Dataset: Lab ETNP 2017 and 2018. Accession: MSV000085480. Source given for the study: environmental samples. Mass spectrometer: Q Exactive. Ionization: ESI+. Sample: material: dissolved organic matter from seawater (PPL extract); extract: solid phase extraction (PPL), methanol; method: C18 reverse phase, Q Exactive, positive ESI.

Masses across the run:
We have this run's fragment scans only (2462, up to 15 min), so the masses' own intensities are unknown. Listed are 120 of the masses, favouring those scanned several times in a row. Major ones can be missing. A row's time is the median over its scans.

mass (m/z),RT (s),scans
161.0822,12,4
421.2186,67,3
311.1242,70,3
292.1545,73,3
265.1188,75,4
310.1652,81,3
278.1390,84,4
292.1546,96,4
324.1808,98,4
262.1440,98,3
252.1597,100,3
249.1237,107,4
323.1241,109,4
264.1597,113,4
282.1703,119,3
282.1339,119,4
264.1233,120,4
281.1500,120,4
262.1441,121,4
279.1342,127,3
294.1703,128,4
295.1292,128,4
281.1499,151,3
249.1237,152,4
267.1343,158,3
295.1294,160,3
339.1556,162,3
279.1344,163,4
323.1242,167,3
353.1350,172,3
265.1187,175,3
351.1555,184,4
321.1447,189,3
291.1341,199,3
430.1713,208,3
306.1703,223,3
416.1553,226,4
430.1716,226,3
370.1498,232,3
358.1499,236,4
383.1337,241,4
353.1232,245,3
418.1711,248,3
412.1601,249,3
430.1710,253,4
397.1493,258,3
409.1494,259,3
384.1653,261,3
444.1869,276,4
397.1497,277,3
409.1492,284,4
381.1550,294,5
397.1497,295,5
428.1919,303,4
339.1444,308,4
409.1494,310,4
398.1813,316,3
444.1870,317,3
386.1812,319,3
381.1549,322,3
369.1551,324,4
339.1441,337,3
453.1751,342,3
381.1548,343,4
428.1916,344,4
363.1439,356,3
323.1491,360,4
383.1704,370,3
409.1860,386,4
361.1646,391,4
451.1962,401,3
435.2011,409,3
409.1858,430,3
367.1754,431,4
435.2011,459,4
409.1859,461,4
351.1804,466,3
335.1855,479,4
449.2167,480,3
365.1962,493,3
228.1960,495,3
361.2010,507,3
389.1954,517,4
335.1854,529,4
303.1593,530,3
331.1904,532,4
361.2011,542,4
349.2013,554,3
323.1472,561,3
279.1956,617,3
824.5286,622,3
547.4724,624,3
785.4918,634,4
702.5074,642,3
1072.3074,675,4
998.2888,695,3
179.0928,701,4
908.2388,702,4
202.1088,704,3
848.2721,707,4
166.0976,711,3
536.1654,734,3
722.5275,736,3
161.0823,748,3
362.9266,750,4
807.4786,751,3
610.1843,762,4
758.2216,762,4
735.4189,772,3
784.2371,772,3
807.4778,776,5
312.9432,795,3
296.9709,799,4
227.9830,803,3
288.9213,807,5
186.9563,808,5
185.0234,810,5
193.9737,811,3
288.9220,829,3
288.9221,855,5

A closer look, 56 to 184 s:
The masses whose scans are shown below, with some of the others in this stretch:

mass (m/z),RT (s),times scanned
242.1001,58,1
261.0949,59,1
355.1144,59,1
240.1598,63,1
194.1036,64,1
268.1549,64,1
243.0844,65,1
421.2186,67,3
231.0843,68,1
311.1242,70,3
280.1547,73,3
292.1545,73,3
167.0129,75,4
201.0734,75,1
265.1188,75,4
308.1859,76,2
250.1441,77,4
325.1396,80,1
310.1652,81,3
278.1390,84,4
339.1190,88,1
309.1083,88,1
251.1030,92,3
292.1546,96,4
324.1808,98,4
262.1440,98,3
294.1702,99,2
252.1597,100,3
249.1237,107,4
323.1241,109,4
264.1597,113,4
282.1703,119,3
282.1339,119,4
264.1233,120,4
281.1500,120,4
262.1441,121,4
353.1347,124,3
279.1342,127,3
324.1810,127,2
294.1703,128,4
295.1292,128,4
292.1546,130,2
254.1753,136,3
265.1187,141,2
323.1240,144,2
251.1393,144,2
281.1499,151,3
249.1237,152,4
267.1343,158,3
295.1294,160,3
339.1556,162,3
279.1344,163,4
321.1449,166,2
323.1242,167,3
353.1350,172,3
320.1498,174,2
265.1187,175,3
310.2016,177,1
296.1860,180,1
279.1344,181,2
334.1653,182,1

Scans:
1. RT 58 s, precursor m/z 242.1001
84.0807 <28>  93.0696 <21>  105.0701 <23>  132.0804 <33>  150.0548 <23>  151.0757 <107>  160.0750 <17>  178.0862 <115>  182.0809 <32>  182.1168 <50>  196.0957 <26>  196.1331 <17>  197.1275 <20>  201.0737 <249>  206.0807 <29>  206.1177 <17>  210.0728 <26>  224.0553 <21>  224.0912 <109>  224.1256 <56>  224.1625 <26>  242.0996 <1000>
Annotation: C9H17NNaO5+; most likely C9H17NO5 as [M+Na]+. No structure assigned. Confidence 0.89.
Peak assignments:
- 242.0996 precursor
- 201.0737 C7H14NaO5+ (loss of C2H3N)
- 182.0809 C9H12NO3+
- 151.0757 C9H11O2+
- 150.0548 C8H8NO2+
- 132.0804 C9H10N+
- 105.0701 C8H9+
- 93.0696 C7H9+
- 84.0807 C5H10N+

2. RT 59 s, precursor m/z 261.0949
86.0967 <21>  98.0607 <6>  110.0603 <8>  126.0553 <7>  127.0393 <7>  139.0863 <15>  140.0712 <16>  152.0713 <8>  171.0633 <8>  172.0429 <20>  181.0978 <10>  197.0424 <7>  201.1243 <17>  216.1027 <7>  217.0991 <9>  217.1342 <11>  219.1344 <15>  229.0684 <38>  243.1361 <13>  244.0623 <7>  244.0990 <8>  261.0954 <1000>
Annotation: Mass differences fit CH4O to 229.0684. Fragments with one fitting formula: 152.0713 C8H10NO2+, 140.0712 C7H10NO2+, 139.0863 C7H11N2O+, 126.0553 C6H8NO2+, 110.0603 C6H8NO+, 86.0967 C5H12N+.

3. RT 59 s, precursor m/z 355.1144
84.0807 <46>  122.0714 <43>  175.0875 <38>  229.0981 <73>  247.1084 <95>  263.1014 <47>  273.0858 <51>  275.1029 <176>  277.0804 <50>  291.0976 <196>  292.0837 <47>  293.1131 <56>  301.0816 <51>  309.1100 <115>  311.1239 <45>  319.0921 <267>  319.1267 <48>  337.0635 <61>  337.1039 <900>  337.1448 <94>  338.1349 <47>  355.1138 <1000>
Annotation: C15H19N2O8+; most likely C15H18N2O8 as [M+H]+. No structure assigned. Confidence 0.86.
Peak assignments:
- 355.1138 precursor
- 337.1039 C15H17N2O7+ (loss of H2O)
- 319.0921 C15H15N2O6+ (loss of 2 H2O)
- 311.1239 C14H19N2O6+ (loss of CO2)
- 301.0816 C15H13N2O5+ (loss of 3 H2O)
- 293.1131 C14H17N2O5+ (loss of CH2O3)
- 291.0976 C14H15N2O5+ (loss of CH2O2 + H2O)
- 275.1029 C14H15N2O4+ (loss of CH4O4)
- 247.1084 C13H15N2O3+
- 229.0981 C13H13N2O2+
- 175.0875 C10H11N2O+
- 84.0807 C5H10N+
Candidates for C15H18N2O8 [M+H]+, with the chance of each:
- O=C(O)CCCC(NC=CC1=CC(C(=O)O)=NC(C(=O)O)C1)C(=O)O (in silico), p=8%
- Nc1c(CC(=O)O)c(N)c(CC(=O)O)c(CC(=O)O)c1CCC(=O)O, p=4%
- Nc1c(CCC(=O)O)c(CC(=O)O)c(N)c(CC(=O)O)c1CC(=O)O, p=3%
- other, p=85%

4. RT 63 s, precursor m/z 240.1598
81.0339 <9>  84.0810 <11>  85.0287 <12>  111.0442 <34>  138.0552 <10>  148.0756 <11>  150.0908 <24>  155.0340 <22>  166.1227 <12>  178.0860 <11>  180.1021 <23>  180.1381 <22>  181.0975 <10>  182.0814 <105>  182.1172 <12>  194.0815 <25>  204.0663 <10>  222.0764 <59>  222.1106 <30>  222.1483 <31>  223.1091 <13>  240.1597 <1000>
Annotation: Best ion formula, uncertain: C13H22NO3+. Confidence 0.51.
Peak assignments:
- 240.1597 precursor
- 222.1483 C13H20NO2+ (loss of H2O)
- 182.1172 C10H16NO2+ (loss of C3H6O)
- 182.0814 C9H12NO3+ (loss of C4H10)
- 180.1381 C11H18NO+ (loss of C2H4O2)
- 180.1021 C10H14NO2+ (loss of C3H8O)
- 178.0860 C10H12NO2+
- 166.1227 C10H16NO+ (loss of C3H6O2)
- 150.0908 C9H12NO+ (loss of C4H10O2)
- 138.0552 C7H8NO2+
- 111.0442 C6H7O2+
- 85.0287 C4H5O2+
- 84.0810 C5H10N+
- 81.0339 C5H5O+

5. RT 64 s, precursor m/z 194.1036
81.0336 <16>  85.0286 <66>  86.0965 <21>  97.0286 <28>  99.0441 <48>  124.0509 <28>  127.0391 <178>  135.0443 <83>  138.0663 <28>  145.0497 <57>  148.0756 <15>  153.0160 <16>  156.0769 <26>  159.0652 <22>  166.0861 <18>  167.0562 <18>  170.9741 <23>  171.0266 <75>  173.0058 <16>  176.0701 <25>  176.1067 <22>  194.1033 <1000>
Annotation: Fragments with one fitting formula: 148.0756 C9H10NO+, 138.0663 C6H8N3O+, 124.0509 C5H6N3O+, 86.0965 C5H12N+.

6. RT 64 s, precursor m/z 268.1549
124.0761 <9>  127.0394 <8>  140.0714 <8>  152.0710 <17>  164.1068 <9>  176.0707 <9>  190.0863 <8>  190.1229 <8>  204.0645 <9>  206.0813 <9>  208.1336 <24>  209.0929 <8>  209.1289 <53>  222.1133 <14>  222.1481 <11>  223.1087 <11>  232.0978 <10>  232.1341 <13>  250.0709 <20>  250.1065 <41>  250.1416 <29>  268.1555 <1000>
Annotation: Ion formula C14H22NO4+; adduct and structure open. This scan alone may not settle the call. Confidence 0.94.
Peak assignments:
- 268.1555 precursor
- 232.1341 C14H18NO2+ (loss of 2 H2O)
- 222.1481 C13H20NO2+ (loss of CH2O2)
- 222.1133 C12H16NO3+ (loss of C2H6O)
- 208.1336 C12H18NO2+ (loss of C2H4O2)
- 206.0813 C11H12NO3+
- 190.1229 C12H16NO+ (loss of C2H6O3)
- 190.0863 C11H12NO2+
- 164.1068 C10H14NO+
- 152.0710 C8H10NO2+
- 140.0714 C7H10NO2+
- 127.0394 C6H7O3+
- 124.0761 C7H10NO+

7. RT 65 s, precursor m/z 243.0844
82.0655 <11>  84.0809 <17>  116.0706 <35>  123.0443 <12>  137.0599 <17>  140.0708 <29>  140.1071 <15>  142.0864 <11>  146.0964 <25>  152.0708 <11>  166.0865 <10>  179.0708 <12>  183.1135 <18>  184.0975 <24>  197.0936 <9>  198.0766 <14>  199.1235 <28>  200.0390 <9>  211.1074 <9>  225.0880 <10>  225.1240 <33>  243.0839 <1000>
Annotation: Fragments with one fitting formula: 166.0865 C9H12NO2+, 152.0708 C8H10NO2+, 140.0708 C7H10NO2+, 84.0809 C5H10N+, 82.0655 C5H8N+.

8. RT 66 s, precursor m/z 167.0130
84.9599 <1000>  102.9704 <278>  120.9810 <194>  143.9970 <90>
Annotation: Likely inorganic or metal-containing ion. Confidence 0.80.

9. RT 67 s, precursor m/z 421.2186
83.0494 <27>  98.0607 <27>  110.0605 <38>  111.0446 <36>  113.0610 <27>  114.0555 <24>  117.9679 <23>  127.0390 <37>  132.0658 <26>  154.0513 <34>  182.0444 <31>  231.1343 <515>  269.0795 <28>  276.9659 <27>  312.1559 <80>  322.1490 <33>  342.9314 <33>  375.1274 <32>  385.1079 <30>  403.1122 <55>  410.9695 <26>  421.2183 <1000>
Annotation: Fragments with one fitting formula: 132.0658 C5H10NO3+, 127.0390 C6H7O3+, 111.0446 C6H7O2+, 110.0605 C6H8NO+, 83.0494 C5H7O+. Formula candidates: C18H33N2O9+ 0.14.

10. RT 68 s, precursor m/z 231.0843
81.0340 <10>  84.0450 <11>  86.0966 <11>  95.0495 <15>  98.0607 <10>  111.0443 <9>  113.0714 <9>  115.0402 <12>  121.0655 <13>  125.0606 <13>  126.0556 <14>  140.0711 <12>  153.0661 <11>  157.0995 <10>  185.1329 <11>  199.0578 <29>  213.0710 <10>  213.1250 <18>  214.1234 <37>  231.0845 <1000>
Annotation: Mass differences fit CH4O to 199.0578. Fragments with one fitting formula: 153.0661 C7H9N2O2+, 140.0711 C7H10NO2+, 113.0714 C5H9N2O+, 95.0495 C6H7O+, 84.0450 C4H6NO+, 81.0340 C5H5O+.

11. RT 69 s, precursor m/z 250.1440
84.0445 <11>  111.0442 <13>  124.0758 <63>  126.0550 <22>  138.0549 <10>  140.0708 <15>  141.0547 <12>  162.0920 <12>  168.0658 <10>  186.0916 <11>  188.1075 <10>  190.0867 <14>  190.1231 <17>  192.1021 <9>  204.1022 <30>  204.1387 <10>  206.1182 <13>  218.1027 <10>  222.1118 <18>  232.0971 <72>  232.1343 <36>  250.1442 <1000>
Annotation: Ion formula C14H20NO3+; adduct and structure open. Confidence 1.00.
Peak assignments:
- 250.1442 precursor
- 232.1343 C14H18NO2+ (loss of H2O)
- 222.1118 C12H16NO3+ (loss of C2H4)
- 206.1182 C12H16NO2+ (loss of C2H4O)
- 204.1387 C13H18NO+ (loss of CH2O2)
- 204.1022 C12H14NO2+ (loss of C2H6O)
- 192.1021 C11H14NO2+ (loss of C3H6O)
- 190.1231 C12H16NO+ (loss of C2H4O2)
- 190.0867 C11H12NO2+ (loss of C3H8O)
- 188.1075 C12H14NO+ (loss of C2H6O2)
- 186.0916 C12H12NO+
- 168.0658 C8H10NO3+ (loss of C6H10)
- 162.0920 C10H12NO+ (loss of C4H8O2)
- 141.0547 C7H9O3+
- 140.0708 C7H10NO2+
- 138.0549 C7H8NO2+
- 126.0550 C6H8NO2+
- 124.0758 C7H10NO+
- 111.0442 C6H7O2+
- 84.0445 C4H6NO+

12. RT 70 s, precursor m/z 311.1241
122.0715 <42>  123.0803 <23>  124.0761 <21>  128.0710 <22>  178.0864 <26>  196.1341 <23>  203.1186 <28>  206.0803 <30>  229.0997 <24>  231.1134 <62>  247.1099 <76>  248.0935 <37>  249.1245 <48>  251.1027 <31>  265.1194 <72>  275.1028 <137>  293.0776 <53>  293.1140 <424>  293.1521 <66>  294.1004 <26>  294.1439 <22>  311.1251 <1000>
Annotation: C14H19N2O6+; most likely C14H18N2O6 as [M+H]+. No structure assigned. Confidence 0.86.
Peak assignments:
- 311.1251 precursor
- 293.1140 C14H17N2O5+ (loss of H2O)
- 275.1028 C14H15N2O4+ (loss of 2 H2O)
- 265.1194 C13H17N2O4+ (loss of CH2O2)
- 251.1027 C12H15N2O4+ (loss of C2H4O2)
- 249.1245 C13H17N2O3+ (loss of CH2O3)
- 231.1134 C13H15N2O2+ (loss of CH4O4)
- 203.1186 C12H15N2O+
- 196.1341 C11H18NO2+
- 178.0864 C10H12NO2+
- 128.0710 C6H10NO2+
- 124.0761 C7H10NO+
- 123.0803 C8H11O+

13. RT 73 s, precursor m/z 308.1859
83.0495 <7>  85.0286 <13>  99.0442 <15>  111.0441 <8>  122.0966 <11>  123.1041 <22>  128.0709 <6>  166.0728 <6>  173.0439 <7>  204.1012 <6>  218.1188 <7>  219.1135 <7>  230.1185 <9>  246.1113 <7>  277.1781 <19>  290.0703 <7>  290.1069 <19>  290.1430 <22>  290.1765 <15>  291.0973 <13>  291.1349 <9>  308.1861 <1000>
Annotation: Best ion formula, uncertain: C17H26NO4+.

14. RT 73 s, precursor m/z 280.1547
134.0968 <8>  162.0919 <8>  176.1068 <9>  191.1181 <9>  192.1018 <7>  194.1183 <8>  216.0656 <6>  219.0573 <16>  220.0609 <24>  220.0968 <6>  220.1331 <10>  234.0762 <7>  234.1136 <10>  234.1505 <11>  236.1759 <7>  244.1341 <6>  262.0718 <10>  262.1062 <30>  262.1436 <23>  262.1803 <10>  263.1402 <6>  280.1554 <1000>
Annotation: Best ion formula, uncertain: C15H22NO4+.

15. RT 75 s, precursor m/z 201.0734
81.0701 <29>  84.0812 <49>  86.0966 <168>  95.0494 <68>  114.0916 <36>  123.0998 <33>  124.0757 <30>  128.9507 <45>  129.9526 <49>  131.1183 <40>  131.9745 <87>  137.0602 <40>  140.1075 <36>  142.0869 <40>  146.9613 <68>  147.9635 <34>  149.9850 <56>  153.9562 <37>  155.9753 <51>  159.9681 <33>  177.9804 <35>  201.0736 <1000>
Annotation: Fragments with one fitting formula: 124.0757 C7H10NO+.

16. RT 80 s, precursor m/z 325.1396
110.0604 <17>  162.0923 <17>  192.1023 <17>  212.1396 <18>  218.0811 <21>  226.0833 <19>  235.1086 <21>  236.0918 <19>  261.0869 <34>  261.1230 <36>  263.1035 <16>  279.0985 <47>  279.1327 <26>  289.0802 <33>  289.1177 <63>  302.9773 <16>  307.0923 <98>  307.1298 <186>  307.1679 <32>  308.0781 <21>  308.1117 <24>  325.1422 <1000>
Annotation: Mass differences fit H2O to 307.1298, 2 H2O to 289.1177, C2H6O to 279.0985, CH2O2 + H2O to 261.1230. Fragments with one fitting formula: 110.0604 C6H8NO+.

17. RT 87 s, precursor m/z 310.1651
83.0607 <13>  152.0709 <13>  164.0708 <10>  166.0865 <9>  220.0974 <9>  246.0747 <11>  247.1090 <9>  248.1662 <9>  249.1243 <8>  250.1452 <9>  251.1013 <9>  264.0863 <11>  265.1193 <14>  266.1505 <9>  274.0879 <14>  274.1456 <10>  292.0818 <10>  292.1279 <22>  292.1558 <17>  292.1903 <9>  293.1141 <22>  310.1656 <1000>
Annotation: Ion formula C16H24NO5+; adduct and structure open. Another ion of the same compound would help confirm this.

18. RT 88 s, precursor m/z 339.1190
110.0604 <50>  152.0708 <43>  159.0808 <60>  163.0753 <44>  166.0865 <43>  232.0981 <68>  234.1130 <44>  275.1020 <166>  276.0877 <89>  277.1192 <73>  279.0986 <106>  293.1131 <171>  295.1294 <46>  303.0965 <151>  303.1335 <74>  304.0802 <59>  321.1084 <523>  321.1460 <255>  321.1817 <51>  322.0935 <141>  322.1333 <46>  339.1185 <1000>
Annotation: C15H19N2O7+; most likely C15H18N2O7 as [M+H]+. No structure assigned. Confidence 0.85.
Peak assignments:
- 339.1185 precursor
- 322.0935 C15H16NO7+ (loss of NH3)
- 321.1084 C15H17N2O6+ (loss of H2O)
- 295.1294 C14H19N2O5+ (loss of CO2)
- 293.1131 C14H17N2O5+ (loss of CH2O2)
- 279.0986 C13H15N2O5+ (loss of C2H4O2)
- 277.1192 C14H17N2O4+ (loss of CH2O3)
- 276.0877 C14H14NO5+ (loss of CH5NO2)
- 275.1020 C14H15N2O4+ (loss of CH2O2 + H2O)
- 234.1130 C13H16NO3+
- 232.0981 C13H14NO3+
- 166.0865 C9H12NO2+
- 163.0753 C10H11O2+
- 159.0808 C11H11O+
- 152.0708 C8H10NO2+
- 110.0604 C6H8NO+

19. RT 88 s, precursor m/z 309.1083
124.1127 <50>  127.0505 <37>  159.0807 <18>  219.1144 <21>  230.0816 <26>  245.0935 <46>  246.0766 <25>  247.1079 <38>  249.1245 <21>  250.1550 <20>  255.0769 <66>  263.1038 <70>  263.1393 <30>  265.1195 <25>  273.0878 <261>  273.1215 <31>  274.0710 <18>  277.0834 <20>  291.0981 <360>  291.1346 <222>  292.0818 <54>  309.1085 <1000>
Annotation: C14H17N2O6+; most likely C14H16N2O6 as [M+H]+. No structure assigned. Confidence 0.87.
Peak assignments:
- 309.1085 precursor
- 292.0818 C14H14NO6+ (loss of NH3)
- 291.0981 C14H15N2O5+ (loss of H2O)
- 274.0710 C14H12NO5+ (loss of H2O + NH3)
- 273.0878 C14H13N2O4+ (loss of 2 H2O)
- 265.1195 C13H17N2O4+ (loss of CO2)
- 263.1038 C13H15N2O4+ (loss of CH2O2)
- 255.0769 C14H11N2O3+ (loss of 3 H2O)
- 247.1079 C13H15N2O3+ (loss of CH2O3)
- 246.0766 C13H12NO4+ (loss of CH5NO2)
- 230.0816 C13H12NO3+ (loss of CH5NO3)
- 159.0807 C11H11O+
- 127.0505 C5H7N2O2+
- 124.1127 C8H14N+

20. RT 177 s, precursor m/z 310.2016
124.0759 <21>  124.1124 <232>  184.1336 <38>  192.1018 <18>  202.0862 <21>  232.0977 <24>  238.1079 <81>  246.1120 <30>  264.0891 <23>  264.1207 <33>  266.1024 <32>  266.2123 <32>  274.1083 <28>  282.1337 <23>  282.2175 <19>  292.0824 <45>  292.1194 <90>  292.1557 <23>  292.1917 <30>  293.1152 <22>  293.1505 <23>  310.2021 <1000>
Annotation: Best ion formula, uncertain: C17H28NO4+. This scan alone may not settle the call. Confidence 0.74.
Peak assignments:
- 310.2021 precursor
- 292.1917 C17H26NO3+ (loss of H2O)
- 266.2123 C16H28NO2+ (loss of CO2)
- 238.1079 C12H16NO4+ (loss of C5H12)
- 192.1018 C11H14NO2+
- 184.1336 C10H18NO2+
- 124.1124 C8H14N+
- 124.0759 C7H10NO+

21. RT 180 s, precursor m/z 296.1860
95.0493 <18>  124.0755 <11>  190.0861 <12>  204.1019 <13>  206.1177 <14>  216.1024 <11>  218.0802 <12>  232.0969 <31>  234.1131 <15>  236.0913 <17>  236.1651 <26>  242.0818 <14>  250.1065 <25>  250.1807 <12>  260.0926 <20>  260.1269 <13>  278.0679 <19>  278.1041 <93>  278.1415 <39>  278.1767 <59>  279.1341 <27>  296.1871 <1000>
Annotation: Best ion formula, uncertain: C16H26NO4+.

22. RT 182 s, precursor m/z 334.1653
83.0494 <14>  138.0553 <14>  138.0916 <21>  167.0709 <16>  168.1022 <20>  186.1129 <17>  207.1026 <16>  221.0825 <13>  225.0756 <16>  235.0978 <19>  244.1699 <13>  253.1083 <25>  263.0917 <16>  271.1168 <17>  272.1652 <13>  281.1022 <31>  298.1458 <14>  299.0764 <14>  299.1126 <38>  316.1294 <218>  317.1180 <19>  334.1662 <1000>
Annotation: Best ion formula, uncertain: C18H24NO5+. This scan alone may not settle the call.

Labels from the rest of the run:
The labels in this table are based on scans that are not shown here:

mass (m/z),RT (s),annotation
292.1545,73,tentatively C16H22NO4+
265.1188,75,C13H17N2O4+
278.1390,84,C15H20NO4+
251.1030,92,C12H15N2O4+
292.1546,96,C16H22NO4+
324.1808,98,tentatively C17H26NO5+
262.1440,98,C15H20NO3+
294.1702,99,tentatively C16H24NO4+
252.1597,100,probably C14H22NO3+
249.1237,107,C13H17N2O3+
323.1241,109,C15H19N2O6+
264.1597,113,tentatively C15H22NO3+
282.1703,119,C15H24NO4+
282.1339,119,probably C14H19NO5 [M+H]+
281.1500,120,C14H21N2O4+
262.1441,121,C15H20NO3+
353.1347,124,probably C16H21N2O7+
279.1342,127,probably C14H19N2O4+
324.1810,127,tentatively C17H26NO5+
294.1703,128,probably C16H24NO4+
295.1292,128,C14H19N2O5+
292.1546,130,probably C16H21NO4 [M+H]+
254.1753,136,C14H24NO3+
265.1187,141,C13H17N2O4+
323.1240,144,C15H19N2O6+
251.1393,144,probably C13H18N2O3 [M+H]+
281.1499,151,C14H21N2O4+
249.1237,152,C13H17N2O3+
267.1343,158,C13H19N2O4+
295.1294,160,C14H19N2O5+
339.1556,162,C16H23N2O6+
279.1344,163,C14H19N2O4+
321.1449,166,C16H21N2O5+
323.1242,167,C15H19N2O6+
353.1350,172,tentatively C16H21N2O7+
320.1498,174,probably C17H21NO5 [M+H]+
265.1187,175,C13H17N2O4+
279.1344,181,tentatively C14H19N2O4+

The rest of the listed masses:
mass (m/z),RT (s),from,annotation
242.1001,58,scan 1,probably C9H17NO5 [M+Na]+
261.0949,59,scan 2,unknown
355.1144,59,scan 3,probably C15H18N2O8 [M+H]+
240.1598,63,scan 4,tentatively C13H22NO3+
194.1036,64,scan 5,unknown
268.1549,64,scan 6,probably C14H22NO4+
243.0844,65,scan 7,unknown
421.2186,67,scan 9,unknown
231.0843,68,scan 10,unknown
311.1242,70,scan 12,probably C14H18N2O6 [M+H]+
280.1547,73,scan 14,tentatively C15H22NO4+
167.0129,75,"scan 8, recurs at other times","probably an inorganic or metal-containing ion (perhaps background, or a peak's tail)"
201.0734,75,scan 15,unknown
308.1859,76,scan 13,tentatively C17H26NO4+
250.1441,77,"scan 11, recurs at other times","C14H20NO3+ (perhaps background, or a peak's tail)"
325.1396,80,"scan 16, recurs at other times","unknown (perhaps background, or a peak's tail)"
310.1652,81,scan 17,probably C16H24NO5+
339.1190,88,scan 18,probably C15H18N2O7 [M+H]+
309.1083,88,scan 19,probably C14H16N2O6 [M+H]+
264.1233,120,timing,probably [M+H-H2O]+ of the molecule that gives 282.1339 (C14H19NO5)
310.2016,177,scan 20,tentatively C17H28NO4+
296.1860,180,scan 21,tentatively C16H26NO4+
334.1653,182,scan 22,tentatively C18H24NO5+

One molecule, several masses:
- At 119 s, 2 masses probably come from one molecule, C14H19NO5: 282.1339 [M+H]+ and 264.1233 [M+H-H2O]+.